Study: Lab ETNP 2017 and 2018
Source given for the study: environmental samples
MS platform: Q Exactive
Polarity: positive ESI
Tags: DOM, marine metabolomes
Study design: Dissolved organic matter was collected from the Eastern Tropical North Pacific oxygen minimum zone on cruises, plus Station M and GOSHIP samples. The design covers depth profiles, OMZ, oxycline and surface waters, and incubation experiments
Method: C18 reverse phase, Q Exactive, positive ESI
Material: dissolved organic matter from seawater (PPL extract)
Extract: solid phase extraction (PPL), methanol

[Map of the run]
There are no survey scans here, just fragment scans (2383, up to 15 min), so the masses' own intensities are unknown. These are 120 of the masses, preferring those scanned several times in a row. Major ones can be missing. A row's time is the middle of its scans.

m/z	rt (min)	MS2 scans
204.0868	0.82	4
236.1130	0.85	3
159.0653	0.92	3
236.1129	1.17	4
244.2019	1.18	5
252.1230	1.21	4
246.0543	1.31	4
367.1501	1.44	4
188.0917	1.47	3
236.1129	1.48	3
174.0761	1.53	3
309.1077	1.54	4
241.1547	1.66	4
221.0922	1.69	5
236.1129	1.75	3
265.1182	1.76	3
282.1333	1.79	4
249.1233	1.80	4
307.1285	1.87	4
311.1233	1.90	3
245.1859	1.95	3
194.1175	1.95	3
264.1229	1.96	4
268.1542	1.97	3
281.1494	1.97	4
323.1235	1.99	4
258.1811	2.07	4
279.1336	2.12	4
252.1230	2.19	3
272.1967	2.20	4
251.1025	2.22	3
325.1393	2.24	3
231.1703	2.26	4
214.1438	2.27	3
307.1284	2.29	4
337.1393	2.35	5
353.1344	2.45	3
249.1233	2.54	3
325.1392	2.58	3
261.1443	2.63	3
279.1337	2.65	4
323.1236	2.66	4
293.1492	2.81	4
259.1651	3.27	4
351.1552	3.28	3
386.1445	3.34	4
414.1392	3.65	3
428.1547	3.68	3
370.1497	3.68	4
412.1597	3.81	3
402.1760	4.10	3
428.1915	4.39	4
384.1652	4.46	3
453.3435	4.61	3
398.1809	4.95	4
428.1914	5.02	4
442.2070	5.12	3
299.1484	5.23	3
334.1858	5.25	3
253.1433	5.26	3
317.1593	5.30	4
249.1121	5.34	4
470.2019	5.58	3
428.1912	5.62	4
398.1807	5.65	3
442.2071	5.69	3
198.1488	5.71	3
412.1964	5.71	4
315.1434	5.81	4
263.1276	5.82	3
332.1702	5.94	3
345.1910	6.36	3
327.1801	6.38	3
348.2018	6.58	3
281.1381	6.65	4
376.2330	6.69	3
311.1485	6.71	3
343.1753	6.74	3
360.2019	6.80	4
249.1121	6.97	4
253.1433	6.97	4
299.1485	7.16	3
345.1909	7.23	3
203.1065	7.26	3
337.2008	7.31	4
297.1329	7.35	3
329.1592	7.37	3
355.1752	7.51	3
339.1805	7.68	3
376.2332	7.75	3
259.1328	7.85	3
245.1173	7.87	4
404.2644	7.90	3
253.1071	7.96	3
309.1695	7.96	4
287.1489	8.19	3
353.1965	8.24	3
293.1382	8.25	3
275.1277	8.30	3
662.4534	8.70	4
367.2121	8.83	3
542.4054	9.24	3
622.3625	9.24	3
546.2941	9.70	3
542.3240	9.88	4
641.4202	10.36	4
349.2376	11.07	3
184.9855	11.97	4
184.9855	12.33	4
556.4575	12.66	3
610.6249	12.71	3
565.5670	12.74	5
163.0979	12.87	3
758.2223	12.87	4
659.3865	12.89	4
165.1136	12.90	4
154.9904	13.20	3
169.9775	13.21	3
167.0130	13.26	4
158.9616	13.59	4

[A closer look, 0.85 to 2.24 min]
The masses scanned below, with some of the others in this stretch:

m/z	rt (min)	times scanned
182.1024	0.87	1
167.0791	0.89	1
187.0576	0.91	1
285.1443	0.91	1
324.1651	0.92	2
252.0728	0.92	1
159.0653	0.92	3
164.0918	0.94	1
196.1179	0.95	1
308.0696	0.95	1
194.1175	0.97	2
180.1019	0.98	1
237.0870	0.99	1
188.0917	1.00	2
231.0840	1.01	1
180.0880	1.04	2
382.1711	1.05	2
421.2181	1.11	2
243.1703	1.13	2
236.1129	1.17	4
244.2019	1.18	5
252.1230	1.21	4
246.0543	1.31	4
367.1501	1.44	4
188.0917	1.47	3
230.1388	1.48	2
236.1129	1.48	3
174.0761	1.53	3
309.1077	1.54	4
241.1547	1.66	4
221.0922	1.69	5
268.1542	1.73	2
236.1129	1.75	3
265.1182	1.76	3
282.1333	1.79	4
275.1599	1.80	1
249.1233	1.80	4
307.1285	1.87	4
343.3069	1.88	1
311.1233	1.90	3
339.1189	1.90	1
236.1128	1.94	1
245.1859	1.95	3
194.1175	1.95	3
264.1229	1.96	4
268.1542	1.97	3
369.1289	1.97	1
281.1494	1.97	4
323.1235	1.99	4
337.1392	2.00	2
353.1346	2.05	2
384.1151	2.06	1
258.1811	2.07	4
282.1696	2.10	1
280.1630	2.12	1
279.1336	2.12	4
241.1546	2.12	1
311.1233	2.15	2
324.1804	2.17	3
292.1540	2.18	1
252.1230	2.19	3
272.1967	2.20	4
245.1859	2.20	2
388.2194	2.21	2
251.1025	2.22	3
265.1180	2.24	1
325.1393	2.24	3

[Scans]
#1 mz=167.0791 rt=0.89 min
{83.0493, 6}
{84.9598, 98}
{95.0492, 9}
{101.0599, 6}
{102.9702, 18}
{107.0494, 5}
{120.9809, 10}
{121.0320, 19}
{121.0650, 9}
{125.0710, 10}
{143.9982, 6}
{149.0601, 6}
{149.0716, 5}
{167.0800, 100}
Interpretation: Likely inorganic or metal-containing ion. (p = 0.80)

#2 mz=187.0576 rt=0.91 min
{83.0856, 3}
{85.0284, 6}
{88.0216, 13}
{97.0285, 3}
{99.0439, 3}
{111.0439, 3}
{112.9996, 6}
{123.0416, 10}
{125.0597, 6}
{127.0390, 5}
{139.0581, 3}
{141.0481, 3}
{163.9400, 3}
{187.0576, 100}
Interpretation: Losses from the precursor: CH2O2 + H2O to 123.0416. Fragment formulas: 127.0390 C6H7O3+, 123.0416 C5H8NaO2+, 97.0285 C5H5O2+, 85.0284 C4H5O2+. Tentative composition C6H12NaO5+. (p = 0.66)

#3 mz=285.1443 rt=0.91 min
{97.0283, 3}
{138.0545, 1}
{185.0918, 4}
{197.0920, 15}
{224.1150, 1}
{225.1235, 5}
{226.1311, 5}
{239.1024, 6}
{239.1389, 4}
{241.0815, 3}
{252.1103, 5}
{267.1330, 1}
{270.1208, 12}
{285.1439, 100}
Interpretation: Losses from the precursor: CH2O2 to 239.1389, C2H6O to 239.1024, C2H4O2 to 225.1235. Peaks explained: 239.1024 C11H15N2O4+, 197.0920 C9H13N2O3+. [M+H]+ of C13H20N2O5, probably Palythene, CC=CNC1=C(OC)C(=NCC(=O)O)CC(O)(CO)C1. (p = 0.73). Class: Carboxylic acids and derivatives.
Chance of each structure for C13H20N2O5 [M+H]+:
- 73% Palythene, CC=CNC1=C(OC)C(=NCC(=O)O)CC(O)(CO)C1
- 27% other

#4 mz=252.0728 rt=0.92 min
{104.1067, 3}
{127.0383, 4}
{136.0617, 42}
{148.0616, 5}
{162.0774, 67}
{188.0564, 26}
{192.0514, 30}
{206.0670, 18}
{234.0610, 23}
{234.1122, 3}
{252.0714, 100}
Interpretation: Losses from the precursor: H2O to 234.0610, CH2O2 to 206.0670, C2H4O2 to 192.0514, CH2O2 + H2O to 188.0564. Fragment formulas: 162.0774 C7H8N5+, 136.0617 C5H6N5+. [M+H]+ of C9H9N5O4, probably 2-(9H-purin-6-ylamino)butanedioic acid, O=C(O)CC(Nc1ncnc2[nH]cnc12)C(=O)O. (p = 0.70). Class: Carboxylic acids and derivatives.
Chance of each structure for C9H9N5O4 [M+H]+:
- 70% 2-(9H-purin-6-ylamino)butanedioic acid, O=C(O)CC(Nc1ncnc2[nH]cnc12)C(=O)O
- 30% other

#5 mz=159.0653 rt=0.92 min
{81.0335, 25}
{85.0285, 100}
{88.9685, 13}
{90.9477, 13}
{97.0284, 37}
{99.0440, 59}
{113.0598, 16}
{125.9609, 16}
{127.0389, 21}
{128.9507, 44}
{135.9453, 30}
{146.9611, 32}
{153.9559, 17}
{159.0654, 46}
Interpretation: Assigned ions: 99.0440 C5H7O2+, 97.0284 C5H5O2+, 85.0285 C4H5O2+, 81.0335 C5H5O+. Composition C7H11O4+; not identified further. (p = 1.00)

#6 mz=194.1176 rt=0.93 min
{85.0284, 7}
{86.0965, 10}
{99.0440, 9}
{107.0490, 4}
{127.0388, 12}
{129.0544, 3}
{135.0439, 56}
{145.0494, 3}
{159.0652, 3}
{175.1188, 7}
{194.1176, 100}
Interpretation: Assigned ions: 135.0439 C8H7O2+, 86.0965 C5H12N+. Composition C11H16NO2+; not identified further. (p = 1.00)

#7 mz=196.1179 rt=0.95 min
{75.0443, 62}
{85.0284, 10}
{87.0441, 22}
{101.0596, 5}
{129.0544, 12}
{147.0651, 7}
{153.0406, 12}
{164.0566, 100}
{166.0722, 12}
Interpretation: Fragment formulas: 147.0651 C6H11O4+, 129.0544 C6H9O3+, 101.0596 C5H9O2+, 87.0441 C4H7O2+, 85.0284 C4H5O2+, 75.0443 C3H7O2+. C7H18NO5+; most likely C7H14O5 as [M+NH4]+. No structure assigned.

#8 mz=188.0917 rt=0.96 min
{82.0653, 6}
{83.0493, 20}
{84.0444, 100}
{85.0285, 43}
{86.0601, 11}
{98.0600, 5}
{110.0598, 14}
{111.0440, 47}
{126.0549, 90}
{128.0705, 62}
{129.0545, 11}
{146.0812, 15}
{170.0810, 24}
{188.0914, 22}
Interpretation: Peaks explained: 170.0810 C8H12NO3+, 128.0705 C6H10NO2+, 126.0549 C6H8NO2+, 111.0440 C6H7O2+, 85.0285 C4H5O2+, 84.0444 C4H6NO+. Composition C8H14NO4+; not identified further. (p = 1.00)

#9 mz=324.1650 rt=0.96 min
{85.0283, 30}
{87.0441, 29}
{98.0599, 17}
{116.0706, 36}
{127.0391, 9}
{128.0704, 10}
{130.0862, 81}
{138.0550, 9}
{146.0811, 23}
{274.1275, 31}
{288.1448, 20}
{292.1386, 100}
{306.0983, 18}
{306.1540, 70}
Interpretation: Fragment formulas: 306.1540 C13H24NO7+, 292.1386 C12H22NO7+, 274.1275 C12H20NO6+, 130.0862 C6H12NO2+, 116.0706 C5H10NO2+, 85.0283 C4H5O2+. Composition C13H26NO8+; not identified further. (p = 1.00)

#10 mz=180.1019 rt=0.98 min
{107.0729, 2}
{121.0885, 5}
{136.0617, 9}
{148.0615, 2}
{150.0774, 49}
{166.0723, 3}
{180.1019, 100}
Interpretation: Tentative composition C10H14NO2+. Possibly formed in the source.

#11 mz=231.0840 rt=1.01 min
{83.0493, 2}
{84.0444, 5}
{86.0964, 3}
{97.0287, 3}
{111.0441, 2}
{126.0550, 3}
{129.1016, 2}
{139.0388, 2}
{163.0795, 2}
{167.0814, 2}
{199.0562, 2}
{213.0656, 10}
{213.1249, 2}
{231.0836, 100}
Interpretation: By mass alone: 167.0814 C8H11N2O2+, 126.0550 C6H8NO2+, 84.0444 C4H6NO+. Possible markers: 84.0444 (glutamate or glutamine fragment).

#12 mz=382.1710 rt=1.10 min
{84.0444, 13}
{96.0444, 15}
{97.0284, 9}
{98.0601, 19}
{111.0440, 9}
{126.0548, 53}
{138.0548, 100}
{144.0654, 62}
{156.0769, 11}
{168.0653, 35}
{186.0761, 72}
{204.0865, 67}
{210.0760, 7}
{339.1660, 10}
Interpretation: C15H28NO10+; most likely C15H27NO10 as [M+H]+. No structure assigned. (p = 0.99) Class: Organooxygen compounds.

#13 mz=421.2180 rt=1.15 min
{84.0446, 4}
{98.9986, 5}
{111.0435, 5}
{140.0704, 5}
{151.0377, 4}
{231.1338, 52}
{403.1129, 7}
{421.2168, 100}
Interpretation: By mass alone: 140.0704 C7H10NO2+, 84.0446 C4H6NO+.

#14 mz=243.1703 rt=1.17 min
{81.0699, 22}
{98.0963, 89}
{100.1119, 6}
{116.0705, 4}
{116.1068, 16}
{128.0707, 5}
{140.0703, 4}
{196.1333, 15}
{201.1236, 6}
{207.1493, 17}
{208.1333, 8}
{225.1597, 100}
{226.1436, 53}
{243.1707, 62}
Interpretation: Fragment formulas: 226.1436 C12H20NO3+, 225.1597 C12H21N2O2+, 98.0963 C6H12N+. Composition C12H23N2O3+; not identified further. (p = 0.99)

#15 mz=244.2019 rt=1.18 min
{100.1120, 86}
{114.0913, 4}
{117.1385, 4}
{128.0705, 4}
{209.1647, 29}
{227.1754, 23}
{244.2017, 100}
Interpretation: Losses from the precursor: NH3 to 227.1754, H2O + NH3 to 209.1647. Assigned product ions: 227.1754 C12H23N2O2+, 209.1647 C12H21N2O+, 128.0705 C6H10NO2+, 100.1120 C6H14N+. [M+H]+ of C12H25N3O2; best candidate, uncertain: N'-(6-aminohexyl)hexanediamide, NCCCCCCNC(=O)CCCCC(N)=O. (p = 0.52).
Chance of each structure for C12H25N3O2 [M+H]+:
- 52% N'-(6-aminohexyl)hexanediamide, NCCCCCCNC(=O)CCCCC(N)=O
- 48% other

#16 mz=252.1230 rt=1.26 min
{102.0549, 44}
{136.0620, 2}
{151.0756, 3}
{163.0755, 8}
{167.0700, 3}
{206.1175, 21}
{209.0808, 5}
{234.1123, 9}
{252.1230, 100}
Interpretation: C13H18NO4+; most likely C13H17NO4 as [M+H]+. No structure assigned. (p = 0.89)

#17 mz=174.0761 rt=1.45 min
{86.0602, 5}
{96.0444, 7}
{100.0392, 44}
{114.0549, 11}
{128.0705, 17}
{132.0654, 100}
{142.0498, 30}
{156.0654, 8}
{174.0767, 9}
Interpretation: Losses from the precursor: CH4O to 142.0498, C2H2O to 132.0654, CH2O2 to 128.0705, C2H4O2 to 114.0549. Assigned ions: 142.0498 C6H8NO3+, 132.0654 C5H10NO3+, 100.0392 C4H6NO2+. C7H12NO4+; most likely C7H11NO4 as [M+H]+. No structure assigned. (p = 0.90)

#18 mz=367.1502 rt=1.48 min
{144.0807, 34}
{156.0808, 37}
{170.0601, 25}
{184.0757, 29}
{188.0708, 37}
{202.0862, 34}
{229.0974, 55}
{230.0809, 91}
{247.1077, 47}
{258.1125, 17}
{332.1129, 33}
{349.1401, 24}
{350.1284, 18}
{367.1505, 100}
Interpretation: Losses from the precursor: H2O to 349.1401, H2O + NH3 to 332.1129. Tentative formulas, best first: C17H23N2O7+, score 0.92. Top candidate: [M+H]+ of C17H22N2O7. Under C17H23N2O7+: peaks explained: 247.1077 C13H15N2O3+, 230.0809 C13H12NO3+, 229.0974 C13H13N2O2+.

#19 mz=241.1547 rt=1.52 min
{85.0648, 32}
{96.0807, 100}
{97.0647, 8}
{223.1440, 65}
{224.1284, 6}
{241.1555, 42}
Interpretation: Composition C12H21N2O3+; not identified further. (p = 1.00)

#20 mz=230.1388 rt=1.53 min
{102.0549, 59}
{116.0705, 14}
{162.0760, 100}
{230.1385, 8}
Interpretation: C11H20NO4+; most likely C11H19NO4 as [M+H]+. No structure assigned. (p = 0.91)

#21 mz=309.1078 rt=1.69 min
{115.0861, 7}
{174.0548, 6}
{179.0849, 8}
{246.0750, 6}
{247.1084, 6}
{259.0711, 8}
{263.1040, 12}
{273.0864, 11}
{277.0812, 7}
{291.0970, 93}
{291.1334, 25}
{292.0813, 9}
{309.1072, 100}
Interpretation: Assigned product ions: 292.0813 C14H14NO6+, 291.0970 C14H15N2O5+, 277.0812 C13H13N2O5+, 273.0864 C14H13N2O4+, 259.0711 C13H11N2O4+, 115.0861 C5H11N2O+. Composition C14H17N2O6+; not identified further. (p = 1.00)

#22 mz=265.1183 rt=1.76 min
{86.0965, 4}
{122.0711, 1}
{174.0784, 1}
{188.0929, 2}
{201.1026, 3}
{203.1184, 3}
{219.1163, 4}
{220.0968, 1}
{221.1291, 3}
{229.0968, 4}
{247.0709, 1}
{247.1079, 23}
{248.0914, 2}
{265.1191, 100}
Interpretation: Composition C13H17N2O4+; not identified further. (p = 1.00)

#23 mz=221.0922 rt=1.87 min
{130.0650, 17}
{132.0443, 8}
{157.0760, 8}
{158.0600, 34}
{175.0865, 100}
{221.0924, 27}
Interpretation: Losses from the precursor: CH2O2 to 175.0865. Assigned product ions: 175.0865 C10H11N2O+, 158.0600 C10H8NO+, 130.0650 C9H8N+. [M+H]+ of C11H12N2O3; best candidate, uncertain: Oxindolylalanine, NC(CC1C(=O)Nc2ccccc21)C(=O)O. (p = 0.64).
Chance of each structure for C11H12N2O3 [M+H]+:
- 64% Oxindolylalanine, NC(CC1C(=O)Nc2ccccc21)C(=O)O
- 4% O=C(O)C1CC2c3ccccc3NOC2N1
- 4% 2-(3-amino-2-oxo-3,4-dihydro-1H-quinolin-4-yl)acetic acid, NC1C(=O)Nc2ccccc2C1CC(=O)O
- 3% O=C(O)C1CC2(O)c3ccccc3NC2N1
- 25% other

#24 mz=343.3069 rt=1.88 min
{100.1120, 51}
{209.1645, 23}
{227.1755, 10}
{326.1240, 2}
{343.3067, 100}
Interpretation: By mass alone: 100.1120 C6H14N+. Tentative formulas, best first: C18H39N4O2+, score 0.33.

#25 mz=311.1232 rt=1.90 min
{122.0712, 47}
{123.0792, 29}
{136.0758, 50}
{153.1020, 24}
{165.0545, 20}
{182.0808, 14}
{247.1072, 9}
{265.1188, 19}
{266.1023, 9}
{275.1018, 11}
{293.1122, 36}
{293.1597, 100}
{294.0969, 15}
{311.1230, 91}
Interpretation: Losses from the precursor: NH3 to 294.0969, H2O to 293.1122, CH2O2 to 265.1188, C5H7NO3 to 182.0808. Assigned ions: 293.1122 C14H17N2O5+, 165.0545 C9H9O3+, 153.1020 C8H13N2O+, 136.0758 C8H10NO+. Tentative composition C14H19N2O6+. (p = 0.73)

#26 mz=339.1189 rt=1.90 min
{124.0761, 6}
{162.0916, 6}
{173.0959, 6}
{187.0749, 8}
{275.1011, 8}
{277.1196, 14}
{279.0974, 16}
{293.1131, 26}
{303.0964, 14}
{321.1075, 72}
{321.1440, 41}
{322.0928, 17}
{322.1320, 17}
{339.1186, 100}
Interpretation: Losses from the precursor: NH3 to 322.0928, H2O to 321.1075, CH2O2 to 293.1131, C2H4O2 to 279.0974. Assigned ions: 321.1075 C15H17N2O6+, 293.1131 C14H17N2O5+. C15H19N2O7+; most likely C15H18N2O7 as [M+H]+. No structure assigned. (p = 0.85)

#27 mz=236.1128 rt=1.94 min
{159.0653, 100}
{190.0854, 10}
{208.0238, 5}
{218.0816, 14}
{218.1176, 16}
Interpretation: [M+NH4]+ of C9H14O6, probably triacetin, CC(=O)OCC(COC(C)=O)OC(C)=O. (p = 0.79).
Chance of each structure for C9H14O6 [M+NH4]+:
- 79% triacetin, CC(=O)OCC(COC(C)=O)OC(C)=O
- 4% 1,1-diacetyloxypropan-2-yl acetate, CC(=O)OC(C)C(OC(C)=O)OC(C)=O
- 17% other

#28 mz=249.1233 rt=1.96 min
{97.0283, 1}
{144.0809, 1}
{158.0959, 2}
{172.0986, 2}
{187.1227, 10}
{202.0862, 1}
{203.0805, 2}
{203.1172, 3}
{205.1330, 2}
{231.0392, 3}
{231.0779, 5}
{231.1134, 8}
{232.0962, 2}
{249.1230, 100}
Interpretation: Losses from the precursor: H2O to 231.1134, CO2 to 205.1330, CH2O2 to 203.1172, C2H6O to 203.0805. Assigned product ions: 231.1134 C13H15N2O2+, 203.1172 C12H15N2O+, 203.0805 C11H11N2O2+, 187.1227 C12H15N2+. C13H17N2O3+; most likely C13H16N2O3 as [M+H]+. No structure assigned. (p = 0.87)

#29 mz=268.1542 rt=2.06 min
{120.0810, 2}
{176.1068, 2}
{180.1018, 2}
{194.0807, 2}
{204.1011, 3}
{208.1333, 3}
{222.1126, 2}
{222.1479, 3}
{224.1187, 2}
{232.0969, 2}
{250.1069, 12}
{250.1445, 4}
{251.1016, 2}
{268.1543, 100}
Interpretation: Losses from the precursor: H2O to 250.1445, CH2O2 to 222.1479, C2H6O to 222.1126, C2H4O2 to 208.1333. Peaks explained: 250.1445 C14H20NO3+, 222.1479 C13H20NO2+, 204.1011 C12H14NO2+. Composition C14H22NO4+; not identified further. (p = 0.94)

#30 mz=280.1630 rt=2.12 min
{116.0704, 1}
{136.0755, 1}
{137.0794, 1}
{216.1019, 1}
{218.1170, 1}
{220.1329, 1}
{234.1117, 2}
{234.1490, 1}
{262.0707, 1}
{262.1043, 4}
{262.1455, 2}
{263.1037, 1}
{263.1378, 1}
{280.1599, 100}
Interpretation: By mass alone: 116.0704 C5H10NO2+.

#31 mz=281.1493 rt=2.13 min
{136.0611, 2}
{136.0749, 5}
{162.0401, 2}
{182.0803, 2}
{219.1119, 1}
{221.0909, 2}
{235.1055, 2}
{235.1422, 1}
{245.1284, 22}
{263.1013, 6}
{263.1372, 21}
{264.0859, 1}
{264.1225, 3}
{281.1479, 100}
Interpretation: Losses from the precursor: NH3 to 264.1225, 2 H2O to 245.1284. Composition C14H21N2O4+; not identified further. A better scan would help confirm this. (p = 0.93)

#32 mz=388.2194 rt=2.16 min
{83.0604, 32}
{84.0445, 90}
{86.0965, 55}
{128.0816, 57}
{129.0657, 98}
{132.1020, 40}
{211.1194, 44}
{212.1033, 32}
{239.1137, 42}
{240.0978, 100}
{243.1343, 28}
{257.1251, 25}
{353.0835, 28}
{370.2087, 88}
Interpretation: Losses from the precursor: H2O to 370.2087. Assigned ions: 370.2087 C16H28N5O5+, 240.0978 C10H14N3O4+, 129.0657 C5H9N2O2+, 84.0445 C4H6NO+. C16H30N5O6+; most likely C16H29N5O6 as [M+H]+. No structure assigned. (p = 0.97).
Chance of each structure for C16H29N5O6 [M+H]+:
- 28% Gln-Gln-Leu, CC(C)CC(NC(=O)C(CCC(N)=O)NC(=O)C(N)CCC(N)=O)C(=O)O
- 15% Gln-Gln-Ile, CCC(C)C(NC(=O)C(CCC(N)=O)NC(=O)C(N)CCC(N)=O)C(=O)O
- 57% other

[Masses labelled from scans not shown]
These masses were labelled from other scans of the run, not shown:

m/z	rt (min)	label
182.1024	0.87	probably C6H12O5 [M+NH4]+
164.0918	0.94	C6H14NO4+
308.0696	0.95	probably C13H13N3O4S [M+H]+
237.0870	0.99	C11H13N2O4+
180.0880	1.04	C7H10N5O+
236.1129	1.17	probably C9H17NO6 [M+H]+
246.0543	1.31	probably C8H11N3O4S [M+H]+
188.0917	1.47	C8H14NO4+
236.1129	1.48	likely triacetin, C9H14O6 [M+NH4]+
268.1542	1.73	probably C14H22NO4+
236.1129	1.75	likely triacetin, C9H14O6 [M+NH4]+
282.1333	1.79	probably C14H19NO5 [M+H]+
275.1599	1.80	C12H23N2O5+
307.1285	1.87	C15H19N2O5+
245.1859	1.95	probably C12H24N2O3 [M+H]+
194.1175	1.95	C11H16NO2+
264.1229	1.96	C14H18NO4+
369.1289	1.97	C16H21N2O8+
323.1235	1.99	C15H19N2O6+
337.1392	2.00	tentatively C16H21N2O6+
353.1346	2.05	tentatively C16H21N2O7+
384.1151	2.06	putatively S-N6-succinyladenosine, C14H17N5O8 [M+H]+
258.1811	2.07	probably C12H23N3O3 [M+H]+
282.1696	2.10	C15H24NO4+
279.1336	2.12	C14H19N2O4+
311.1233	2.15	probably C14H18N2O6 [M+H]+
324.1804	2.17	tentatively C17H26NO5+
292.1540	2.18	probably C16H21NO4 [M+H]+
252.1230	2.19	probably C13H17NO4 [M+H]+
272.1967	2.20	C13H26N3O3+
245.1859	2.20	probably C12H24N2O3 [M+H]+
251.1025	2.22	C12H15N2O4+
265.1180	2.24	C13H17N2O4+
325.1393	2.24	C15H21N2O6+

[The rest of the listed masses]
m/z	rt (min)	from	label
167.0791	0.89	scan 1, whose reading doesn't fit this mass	unknown
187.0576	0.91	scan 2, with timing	probably [M+Na]+ of the molecule that gives 182.1024 (C6H12O5)
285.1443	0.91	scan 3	likely Palythene, C13H20N2O5 [M+H]+
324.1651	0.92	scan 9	C13H26NO8+
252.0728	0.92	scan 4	likely 2-(9H-purin-6-ylamino)butanedioic acid, C9H9N5O4 [M+H]+
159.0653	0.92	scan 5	C7H11O4+
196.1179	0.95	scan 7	probably C7H14O5 [M+NH4]+
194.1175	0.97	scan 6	C11H16NO2+
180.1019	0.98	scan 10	tentatively C10H14NO2+
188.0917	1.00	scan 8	C8H14NO4+
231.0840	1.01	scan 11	unknown
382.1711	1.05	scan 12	probably C15H27NO10 [M+H]+
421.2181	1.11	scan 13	unknown
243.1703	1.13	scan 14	C12H23N2O3+
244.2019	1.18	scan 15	tentatively N'-(6-aminohexyl)hexanediamide, C12H25N3O2 [M+H]+, usually a lab contaminant
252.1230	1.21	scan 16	probably C13H17NO4 [M+H]+
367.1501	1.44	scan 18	unknown
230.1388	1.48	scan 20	probably C11H19NO4 [M+H]+
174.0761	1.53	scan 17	probably C7H11NO4 [M+H]+
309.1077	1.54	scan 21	C14H17N2O6+
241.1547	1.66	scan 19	C12H21N2O3+
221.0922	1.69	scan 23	tentatively Oxindolylalanine, C11H12N2O3 [M+H]+
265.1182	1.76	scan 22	C13H17N2O4+
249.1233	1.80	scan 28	probably C13H16N2O3 [M+H]+
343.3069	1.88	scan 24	unknown
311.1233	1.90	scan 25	tentatively C14H19N2O6+
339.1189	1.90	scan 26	probably C15H18N2O7 [M+H]+
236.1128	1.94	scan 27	likely triacetin, C9H14O6 [M+NH4]+
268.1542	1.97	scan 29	C14H22NO4+
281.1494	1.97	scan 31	probably C14H21N2O4+
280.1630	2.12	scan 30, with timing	probably [M+Na]+ of the molecule that gives 258.1811 (C12H23N3O3)
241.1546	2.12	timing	probably [M+H-NH3]+ of the molecule that gives 258.1811 (C12H23N3O3)
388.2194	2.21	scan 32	probably C16H29N5O6 [M+H]+

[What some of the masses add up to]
- At 0.87 min, 2 masses probably come from one molecule, C6H12O5: 182.1024 [M+NH4]+ and 187.0576 [M+Na]+.
- At 2.07 min, 3 masses probably come from one molecule, C12H23N3O3: 258.1811 [M+H]+, 280.1630 [M+Na]+ and 241.1546 [M+H-NH3]+.